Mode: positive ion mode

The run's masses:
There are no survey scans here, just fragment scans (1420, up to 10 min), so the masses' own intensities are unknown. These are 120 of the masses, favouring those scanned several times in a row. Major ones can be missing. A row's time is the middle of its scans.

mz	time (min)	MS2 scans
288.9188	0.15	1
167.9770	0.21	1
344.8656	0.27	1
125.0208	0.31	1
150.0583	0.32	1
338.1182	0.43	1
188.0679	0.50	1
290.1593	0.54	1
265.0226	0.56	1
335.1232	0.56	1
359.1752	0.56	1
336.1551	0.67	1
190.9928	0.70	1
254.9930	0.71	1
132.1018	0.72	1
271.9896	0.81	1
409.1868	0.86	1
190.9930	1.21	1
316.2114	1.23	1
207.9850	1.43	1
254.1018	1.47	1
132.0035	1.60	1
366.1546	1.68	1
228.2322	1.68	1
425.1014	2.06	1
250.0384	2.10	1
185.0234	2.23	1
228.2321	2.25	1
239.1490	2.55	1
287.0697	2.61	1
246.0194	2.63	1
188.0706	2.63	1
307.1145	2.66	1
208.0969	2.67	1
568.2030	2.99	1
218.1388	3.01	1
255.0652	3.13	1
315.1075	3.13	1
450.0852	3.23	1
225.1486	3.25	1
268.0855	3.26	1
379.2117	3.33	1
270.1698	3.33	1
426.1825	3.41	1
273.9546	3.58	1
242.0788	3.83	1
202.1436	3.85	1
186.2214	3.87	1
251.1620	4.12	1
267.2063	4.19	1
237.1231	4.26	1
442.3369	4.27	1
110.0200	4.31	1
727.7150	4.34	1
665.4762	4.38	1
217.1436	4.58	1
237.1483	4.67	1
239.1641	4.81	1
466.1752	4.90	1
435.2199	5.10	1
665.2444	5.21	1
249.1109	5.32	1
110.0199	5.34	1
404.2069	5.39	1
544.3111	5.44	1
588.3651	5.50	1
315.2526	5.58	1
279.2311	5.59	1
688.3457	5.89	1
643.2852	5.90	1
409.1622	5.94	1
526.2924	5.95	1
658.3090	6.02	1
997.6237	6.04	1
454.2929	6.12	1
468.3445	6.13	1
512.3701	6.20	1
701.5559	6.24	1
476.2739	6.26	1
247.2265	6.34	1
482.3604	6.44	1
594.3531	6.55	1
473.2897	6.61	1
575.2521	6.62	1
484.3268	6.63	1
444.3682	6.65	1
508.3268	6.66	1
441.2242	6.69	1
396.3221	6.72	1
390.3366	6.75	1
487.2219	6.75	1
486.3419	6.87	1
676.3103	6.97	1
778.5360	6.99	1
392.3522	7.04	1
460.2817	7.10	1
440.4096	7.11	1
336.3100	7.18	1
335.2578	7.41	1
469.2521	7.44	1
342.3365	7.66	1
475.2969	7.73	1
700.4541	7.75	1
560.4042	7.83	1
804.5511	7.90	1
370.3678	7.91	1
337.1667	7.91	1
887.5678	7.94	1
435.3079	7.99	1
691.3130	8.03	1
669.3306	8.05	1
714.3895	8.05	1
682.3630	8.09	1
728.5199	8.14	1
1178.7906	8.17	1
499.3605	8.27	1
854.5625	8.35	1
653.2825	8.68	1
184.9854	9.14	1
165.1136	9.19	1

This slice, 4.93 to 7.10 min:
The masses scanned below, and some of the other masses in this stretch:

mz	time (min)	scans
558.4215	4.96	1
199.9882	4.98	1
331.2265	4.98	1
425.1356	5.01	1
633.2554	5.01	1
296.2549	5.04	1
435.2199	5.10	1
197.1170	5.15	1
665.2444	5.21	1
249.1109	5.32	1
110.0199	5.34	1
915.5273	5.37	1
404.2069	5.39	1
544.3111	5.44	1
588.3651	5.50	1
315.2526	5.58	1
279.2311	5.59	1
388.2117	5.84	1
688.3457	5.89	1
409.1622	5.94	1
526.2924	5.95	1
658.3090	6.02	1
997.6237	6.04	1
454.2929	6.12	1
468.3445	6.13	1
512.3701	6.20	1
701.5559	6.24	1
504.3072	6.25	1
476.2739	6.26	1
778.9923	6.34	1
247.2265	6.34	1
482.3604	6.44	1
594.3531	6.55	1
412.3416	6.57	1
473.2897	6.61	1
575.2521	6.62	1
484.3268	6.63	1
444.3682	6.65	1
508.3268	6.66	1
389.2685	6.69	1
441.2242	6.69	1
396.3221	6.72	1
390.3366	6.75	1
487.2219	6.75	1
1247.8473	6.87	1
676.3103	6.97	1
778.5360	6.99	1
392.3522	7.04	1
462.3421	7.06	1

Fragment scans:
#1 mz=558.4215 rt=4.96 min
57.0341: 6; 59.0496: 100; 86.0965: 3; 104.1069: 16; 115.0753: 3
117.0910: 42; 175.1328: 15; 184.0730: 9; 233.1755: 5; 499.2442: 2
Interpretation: Likely PPG (9), CC(O)COC(C)COC(C)COC(C)COC(C)COC(C)COC(C)COC(C)COC(C)CO (C27H56O10, [M+NH4]+).
Fragment ions: 57.0341: C3H5O+ | 59.0496: C3H7O+ | 117.0910: C6H13O2+ | 175.1328: C9H19O3+ | 233.1755: C12H25O4+
Possible structures for C27H56O10 [M+NH4]+ (probability): 76% PPG (9), CC(O)COC(C)COC(C)COC(C)COC(C)COC(C)COC(C)COC(C)COC(C)CO | 24% not listed

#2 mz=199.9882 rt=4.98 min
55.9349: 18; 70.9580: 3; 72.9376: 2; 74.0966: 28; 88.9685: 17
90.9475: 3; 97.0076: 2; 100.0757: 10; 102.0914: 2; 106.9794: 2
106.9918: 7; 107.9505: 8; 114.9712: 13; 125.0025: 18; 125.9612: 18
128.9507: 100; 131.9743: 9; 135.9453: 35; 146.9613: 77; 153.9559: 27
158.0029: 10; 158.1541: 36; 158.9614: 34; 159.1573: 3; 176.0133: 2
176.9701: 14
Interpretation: Likely inorganic or metal-containing ion.

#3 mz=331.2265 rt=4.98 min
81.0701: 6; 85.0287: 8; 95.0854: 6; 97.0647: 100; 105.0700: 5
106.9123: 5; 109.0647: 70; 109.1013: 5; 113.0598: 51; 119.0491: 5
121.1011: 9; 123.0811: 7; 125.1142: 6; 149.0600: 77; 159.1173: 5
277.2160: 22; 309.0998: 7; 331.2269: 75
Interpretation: Likely 21-hydroxyprogesterone64-85-7, CC12CCC(=O)C=C1CCC1C2CCC2(C)C(C(=O)CO)CCC12 or a close isomer (C21H30O3, [M+H]+). Likely class: Steroids and steroid derivatives.
Fragment ions: 81.0701: C6H9+ | 85.0287: C4H5O2+ | 95.0854: C7H11+ | 97.0647: C6H9O+ | 105.0700: C8H9+ | 109.0647: C7H9O+ | 109.1013: C8H13+ | 113.0598: C6H9O2+ | 119.0491: C8H7O+ | 121.1011: C9H13+ | 123.0811: C8H11O+ | 149.0600: C9H9O2+ | 159.1173: C12H15+ | 277.2160: C18H29O2+ (C3H2O lost) | 331.2269: precursor
Possible structures for C21H30O3 [M+H]+ (probability): 44% 21-hydroxyprogesterone64-85-7, CC12CCC(=O)C=C1CCC1C2CCC2(C)C(C(=O)CO)CCC12 | 15% 16alpha-hydroxyprogesterone, CC(=O)C1C(O)CC2C3CCC4=CC(=O)CCC4(C)C3CCC21C | 9% CC12CCC(=O)C=C1CCC1C2CCC2(C)C1CCC21OCCO1 | 8% hydroxyprogesterone, CC(=O)C1(O)CCC2C3CCC4=CC(=O)CCC4(C)C3CCC21C | 5% COC(=O)C1CCC2C3CCC4=CC(=O)CCC4(C)C3CCC12C | 19% not listed

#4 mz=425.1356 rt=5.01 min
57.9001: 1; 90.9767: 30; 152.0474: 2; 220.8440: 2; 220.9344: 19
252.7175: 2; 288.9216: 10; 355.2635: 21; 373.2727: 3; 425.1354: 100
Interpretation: Tentative composition C22H26KO6+. Another ion of the same compound would help confirm this.

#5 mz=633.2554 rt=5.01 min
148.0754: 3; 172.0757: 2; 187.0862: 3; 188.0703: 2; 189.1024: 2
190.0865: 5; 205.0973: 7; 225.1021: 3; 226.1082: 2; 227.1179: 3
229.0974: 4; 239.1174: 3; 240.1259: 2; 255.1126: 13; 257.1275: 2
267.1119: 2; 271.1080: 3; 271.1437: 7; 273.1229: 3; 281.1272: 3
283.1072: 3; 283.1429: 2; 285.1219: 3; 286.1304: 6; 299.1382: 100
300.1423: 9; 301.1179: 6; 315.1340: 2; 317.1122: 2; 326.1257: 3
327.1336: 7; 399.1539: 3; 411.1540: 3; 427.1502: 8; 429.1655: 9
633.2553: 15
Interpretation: Tentative composition C33H37N4O9+.
Fragment ions: 190.0865: C11H12NO2+ | 205.0973: C11H13N2O2+ | 255.1126: C15H15N2O2+ | 271.1437: C16H19N2O2+ | 299.1382: C17H19N2O3+ | 301.1179: C16H17N2O4+ | 327.1336: C18H19N2O4+ | 427.1502: C22H23N2O7+ | 429.1655: C22H25N2O7+ | 633.2553: precursor

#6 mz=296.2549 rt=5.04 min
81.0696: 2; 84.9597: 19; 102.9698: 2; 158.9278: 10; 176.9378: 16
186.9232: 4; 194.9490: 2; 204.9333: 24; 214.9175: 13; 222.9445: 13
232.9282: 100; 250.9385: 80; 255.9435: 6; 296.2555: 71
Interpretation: Likely inorganic or metal-containing ion.

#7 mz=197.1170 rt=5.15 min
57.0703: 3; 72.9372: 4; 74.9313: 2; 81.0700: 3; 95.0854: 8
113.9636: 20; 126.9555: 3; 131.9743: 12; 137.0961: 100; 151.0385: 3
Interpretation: Composition C11H17O3+; not identified further.
Fragment ions: 95.0854: C7H11+ | 137.0961: C9H13O+ (C2H4O2 lost)
Possible structures for C11H16O3 [M+H]+ (probability): 11% (4,6,6-trimethyl-2-oxocyclohex-3-en-1-yl) acetate, CC(=O)OC1C(=O)C=C(C)CC1(C)C | 5% 1-(1,3-dimethyl-5-oxocyclopent-2-en-1-yl)ethyl acetate, CC(=O)OC(C)C1(C)C=C(C)CC1=O | 84% not listed

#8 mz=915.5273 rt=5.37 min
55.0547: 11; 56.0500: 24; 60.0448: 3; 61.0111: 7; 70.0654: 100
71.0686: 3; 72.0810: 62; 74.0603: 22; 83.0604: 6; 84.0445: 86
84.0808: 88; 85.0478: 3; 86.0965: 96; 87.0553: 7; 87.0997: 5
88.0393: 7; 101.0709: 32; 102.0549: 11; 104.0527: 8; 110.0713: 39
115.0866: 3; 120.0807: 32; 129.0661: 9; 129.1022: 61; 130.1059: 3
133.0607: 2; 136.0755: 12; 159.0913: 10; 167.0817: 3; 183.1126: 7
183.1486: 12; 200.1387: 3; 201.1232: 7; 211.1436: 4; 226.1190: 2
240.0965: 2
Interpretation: Low-mass fragments fit 159.0913 C10H11N2+, 136.0755 C8H10NO+, 129.1022 C6H13N2O+, 129.0661 C5H9N2O2+, 120.0807 C8H10N+, 110.0713 C5H8N3+, 102.0549 C4H8NO2+, 101.0709 C4H9N2O+, 88.0393 C3H6NO2+, 87.0553 C3H7N2O+, 86.0965 C5H12N+, 84.0808 C5H10N+, 84.0445 C4H6NO+, 83.0604 C4H7N2+, 74.0603 C3H8NO+, 72.0810 C4H10N+, 70.0654 C4H8N+, 56.0500 C3H6N+, 55.0547 C4H7+. Possible markers: 120.0807 (phenylalanine immonium), 110.0713 (histidine immonium), 86.0965 (leucine or isoleucine immonium).

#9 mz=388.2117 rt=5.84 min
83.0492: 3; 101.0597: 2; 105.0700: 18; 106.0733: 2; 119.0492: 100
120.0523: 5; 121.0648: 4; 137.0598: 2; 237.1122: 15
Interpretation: Tentative composition C22H30NO5+.
Fragment ions: 105.0700: C8H9+ | 119.0492: C8H7O+ | 237.1122: C13H17O4+

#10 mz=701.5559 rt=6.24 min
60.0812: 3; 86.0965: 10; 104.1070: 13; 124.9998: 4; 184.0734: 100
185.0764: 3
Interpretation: Lipid: SM 34:2;O2 (C39H77N2O6P, [M+H]+).
Fragment ions: 86.0965: C5H12N+ | 104.1070: C5H14NO+ | 124.9998: C2H6O4P+ | 184.0734: C5H15NO4P+

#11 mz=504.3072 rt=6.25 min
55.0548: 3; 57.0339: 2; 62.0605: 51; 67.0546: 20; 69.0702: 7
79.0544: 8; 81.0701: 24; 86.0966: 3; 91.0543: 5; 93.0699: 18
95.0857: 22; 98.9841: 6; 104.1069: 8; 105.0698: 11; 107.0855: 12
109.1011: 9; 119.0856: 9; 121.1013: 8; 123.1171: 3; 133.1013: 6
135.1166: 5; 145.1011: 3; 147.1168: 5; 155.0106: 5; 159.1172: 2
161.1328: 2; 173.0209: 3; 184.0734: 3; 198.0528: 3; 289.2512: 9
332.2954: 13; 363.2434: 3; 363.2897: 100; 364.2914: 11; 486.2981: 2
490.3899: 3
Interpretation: [M+H]+ of LPE 20:3, C25H46NO7P (rule-based lipid annotation).
Fragment ions: 62.0605: C2H8NO+ | 67.0546: C5H7+ | 69.0702: C5H9+ | 79.0544: C6H7+ | 81.0701: C6H9+ | 91.0543: C7H7+ | 93.0699: C7H9+ | 95.0857: C7H11+ | 98.9841: H4O4P+ | 105.0698: C8H9+ | 107.0855: C8H11+ | 109.1011: C8H13+ | 119.0856: C9H11+ | 121.1013: C9H13+ | 133.1013: C10H13+ | 135.1166: C10H15+ | 147.1168: C11H15+ | 155.0106: C3H8O5P+ | 332.2954: C22H38NO+ | 363.2897: C23H39O3+

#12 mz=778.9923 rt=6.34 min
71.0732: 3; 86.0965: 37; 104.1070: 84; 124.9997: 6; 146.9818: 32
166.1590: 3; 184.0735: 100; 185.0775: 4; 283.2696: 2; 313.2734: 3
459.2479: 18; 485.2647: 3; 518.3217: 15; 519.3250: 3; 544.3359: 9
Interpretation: Low-mass fragments fit 104.1070 C5H14NO+, 86.0965 C5H12N+. Possible markers: 104.1070 (choline).

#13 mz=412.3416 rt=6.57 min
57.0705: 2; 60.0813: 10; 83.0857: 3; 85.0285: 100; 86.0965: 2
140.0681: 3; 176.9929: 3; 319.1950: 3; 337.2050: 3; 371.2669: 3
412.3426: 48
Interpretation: Composition C24H46NO4+; not identified further. Likely class: Fatty Acyls.
Fragment ions: 60.0813: C3H10N+ | 85.0285: C4H5O2+ | 412.3426: precursor

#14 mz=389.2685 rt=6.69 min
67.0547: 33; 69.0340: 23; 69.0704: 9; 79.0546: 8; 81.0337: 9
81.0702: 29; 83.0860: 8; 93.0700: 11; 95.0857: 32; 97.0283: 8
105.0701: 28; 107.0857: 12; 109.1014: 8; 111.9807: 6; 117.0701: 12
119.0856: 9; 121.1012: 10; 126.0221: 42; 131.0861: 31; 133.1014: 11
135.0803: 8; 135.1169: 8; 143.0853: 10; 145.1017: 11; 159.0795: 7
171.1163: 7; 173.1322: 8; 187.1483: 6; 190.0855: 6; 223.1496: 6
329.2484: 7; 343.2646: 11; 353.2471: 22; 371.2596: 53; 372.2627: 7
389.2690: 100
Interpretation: Composition C24H37O4+; not identified further.
Fragment ions: 67.0547: C5H7+ | 69.0340: C4H5O+ | 69.0704: C5H9+ | 79.0546: C6H7+ | 81.0337: C5H5O+ | 81.0702: C6H9+ | 83.0860: C6H11+ | 93.0700: C7H9+ | 95.0857: C7H11+ | 97.0283: C5H5O2+ | 105.0701: C8H9+ | 107.0857: C8H11+ | 109.1014: C8H13+ | 117.0701: C9H9+ | 119.0856: C9H11+ | 121.1012: C9H13+ | 131.0861: C10H11+ | 133.1014: C10H13+ | 135.0803: C9H11O+ | 135.1169: C10H15+ | 143.0853: C11H11+ | 145.1017: C11H13+ | 159.0795: C11H11O+ | 171.1163: C13H15+ | 173.1322: C13H17+ | 187.1483: C14H19+ | 329.2484: C22H33O2+ (C2H4O2 lost) | 353.2471: C24H33O2+ (2 H2O lost) | 389.2690: precursor

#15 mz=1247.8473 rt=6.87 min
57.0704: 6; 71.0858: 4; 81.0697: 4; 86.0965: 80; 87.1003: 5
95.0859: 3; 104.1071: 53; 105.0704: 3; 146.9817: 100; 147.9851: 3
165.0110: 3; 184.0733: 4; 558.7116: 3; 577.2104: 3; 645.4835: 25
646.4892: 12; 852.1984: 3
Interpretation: Low-mass fragments fit 104.1071 C5H14NO+, 86.0965 C5H12N+, 57.0704 C4H9+. Possible markers: 104.1071 (choline).

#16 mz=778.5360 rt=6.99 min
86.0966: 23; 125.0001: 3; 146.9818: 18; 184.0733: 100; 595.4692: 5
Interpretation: Likely formula C44H76NO8P ([M+H]+, ion C44H77NO8P+).
Fragment ions: 86.0966: C5H12N+ | 184.0733: C5H15NO4P+ | 595.4692: C32H68O7P+

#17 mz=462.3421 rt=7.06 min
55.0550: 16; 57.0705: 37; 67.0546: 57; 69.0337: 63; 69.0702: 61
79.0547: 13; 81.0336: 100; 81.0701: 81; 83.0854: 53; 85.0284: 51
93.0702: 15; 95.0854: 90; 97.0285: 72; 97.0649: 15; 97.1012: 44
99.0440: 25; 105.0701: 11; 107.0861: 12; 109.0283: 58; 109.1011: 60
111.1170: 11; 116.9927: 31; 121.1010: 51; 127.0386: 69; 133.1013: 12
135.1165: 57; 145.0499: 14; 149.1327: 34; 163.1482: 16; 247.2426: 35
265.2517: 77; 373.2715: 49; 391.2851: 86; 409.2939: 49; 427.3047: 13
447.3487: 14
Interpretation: Likely formula C24H44O7 ([M+NH4]+, ion C24H48NO7+).
Fragment ions: 55.0550: C4H7+ | 57.0705: C4H9+ | 67.0546: C5H7+ | 69.0337: C4H5O+ | 69.0702: C5H9+ | 79.0547: C6H7+ | 81.0336: C5H5O+ | 81.0701: C6H9+ | 83.0854: C6H11+ | 85.0284: C4H5O2+ | 93.0702: C7H9+ | 95.0854: C7H11+ | 97.0285: C5H5O2+ | 97.0649: C6H9O+ | 97.1012: C7H13+ | 99.0440: C5H7O2+ | 105.0701: C8H9+ | 107.0861: C8H11+ | 109.0283: C6H5O2+ | 109.1011: C8H13+ | 111.1170: C8H15+ | 121.1010: C9H13+ | 127.0386: C6H7O3+ | 133.1013: C10H13+ | 135.1165: C10H15+ | 145.0499: C6H9O4+ | 149.1327: C11H17+ | 163.1482: C12H19+ | 247.2426: C18H31+ | 265.2517: C18H33O+ | 391.2851: C24H39O4+ | 409.2939: C24H41O5+ (2 H2O + NH3 lost) | 427.3047: C24H43O6+ (H2O + NH3 lost)

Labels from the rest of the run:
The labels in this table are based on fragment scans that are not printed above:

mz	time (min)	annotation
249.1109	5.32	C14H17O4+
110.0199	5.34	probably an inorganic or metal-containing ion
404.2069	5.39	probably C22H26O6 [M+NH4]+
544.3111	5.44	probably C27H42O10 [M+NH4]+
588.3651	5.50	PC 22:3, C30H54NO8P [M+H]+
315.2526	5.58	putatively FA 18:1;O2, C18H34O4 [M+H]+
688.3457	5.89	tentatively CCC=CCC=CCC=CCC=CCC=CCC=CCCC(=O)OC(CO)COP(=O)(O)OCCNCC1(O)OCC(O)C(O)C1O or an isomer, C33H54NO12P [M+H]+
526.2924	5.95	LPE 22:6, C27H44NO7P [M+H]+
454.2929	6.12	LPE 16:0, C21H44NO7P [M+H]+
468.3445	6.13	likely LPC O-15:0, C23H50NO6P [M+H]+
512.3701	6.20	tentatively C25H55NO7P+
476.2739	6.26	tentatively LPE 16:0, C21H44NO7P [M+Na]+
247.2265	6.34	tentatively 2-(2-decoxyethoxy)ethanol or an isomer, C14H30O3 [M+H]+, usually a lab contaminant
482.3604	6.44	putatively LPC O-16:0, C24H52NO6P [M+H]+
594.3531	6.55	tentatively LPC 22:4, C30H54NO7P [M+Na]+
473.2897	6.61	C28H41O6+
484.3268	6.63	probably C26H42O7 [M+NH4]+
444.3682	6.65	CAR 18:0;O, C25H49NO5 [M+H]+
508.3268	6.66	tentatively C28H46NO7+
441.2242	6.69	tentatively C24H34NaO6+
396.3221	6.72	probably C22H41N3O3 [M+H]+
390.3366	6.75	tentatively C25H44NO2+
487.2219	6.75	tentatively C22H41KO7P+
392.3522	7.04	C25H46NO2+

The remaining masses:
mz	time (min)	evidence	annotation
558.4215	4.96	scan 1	likely PPG (9), C27H56O10 [M+NH4]+, usually a lab contaminant
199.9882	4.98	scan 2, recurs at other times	probably an inorganic or metal-containing ion (perhaps background, or a peak's tail)
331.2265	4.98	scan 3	likely 21-hydroxyprogesterone64-85-7 or an isomer, C21H30O3 [M+H]+
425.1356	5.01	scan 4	tentatively C22H26KO6+
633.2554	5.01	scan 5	tentatively C33H37N4O9+
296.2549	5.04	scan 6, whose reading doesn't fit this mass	not assigned
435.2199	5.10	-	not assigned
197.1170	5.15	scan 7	C11H17O3+
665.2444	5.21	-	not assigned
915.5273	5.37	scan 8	not assigned
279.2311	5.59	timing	probably [M+H-2H2O]+ of the molecule that gives 315.2526 (putatively FA 18:1;O2)
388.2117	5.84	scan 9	tentatively C22H30NO5+
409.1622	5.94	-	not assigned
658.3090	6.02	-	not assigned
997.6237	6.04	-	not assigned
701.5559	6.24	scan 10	SM 34:2;O2, C39H77N2O6P [M+H]+
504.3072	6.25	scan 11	LPE 20:3, C25H46NO7P [M+H]+
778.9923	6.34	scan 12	not assigned
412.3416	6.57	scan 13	C24H46NO4+
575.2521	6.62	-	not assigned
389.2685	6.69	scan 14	C24H37O4+
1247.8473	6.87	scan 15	not assigned
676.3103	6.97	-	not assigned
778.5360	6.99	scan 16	probably C44H76NO8P [M+H]+
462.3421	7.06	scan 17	probably C24H44O7 [M+NH4]+

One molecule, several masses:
- At 5.58 min, 2 masses probably come from one molecule, putatively FA 18:1;O2 (C18H34O4): 315.2526 [M+H]+ and 279.2311 [M+H-2H2O]+.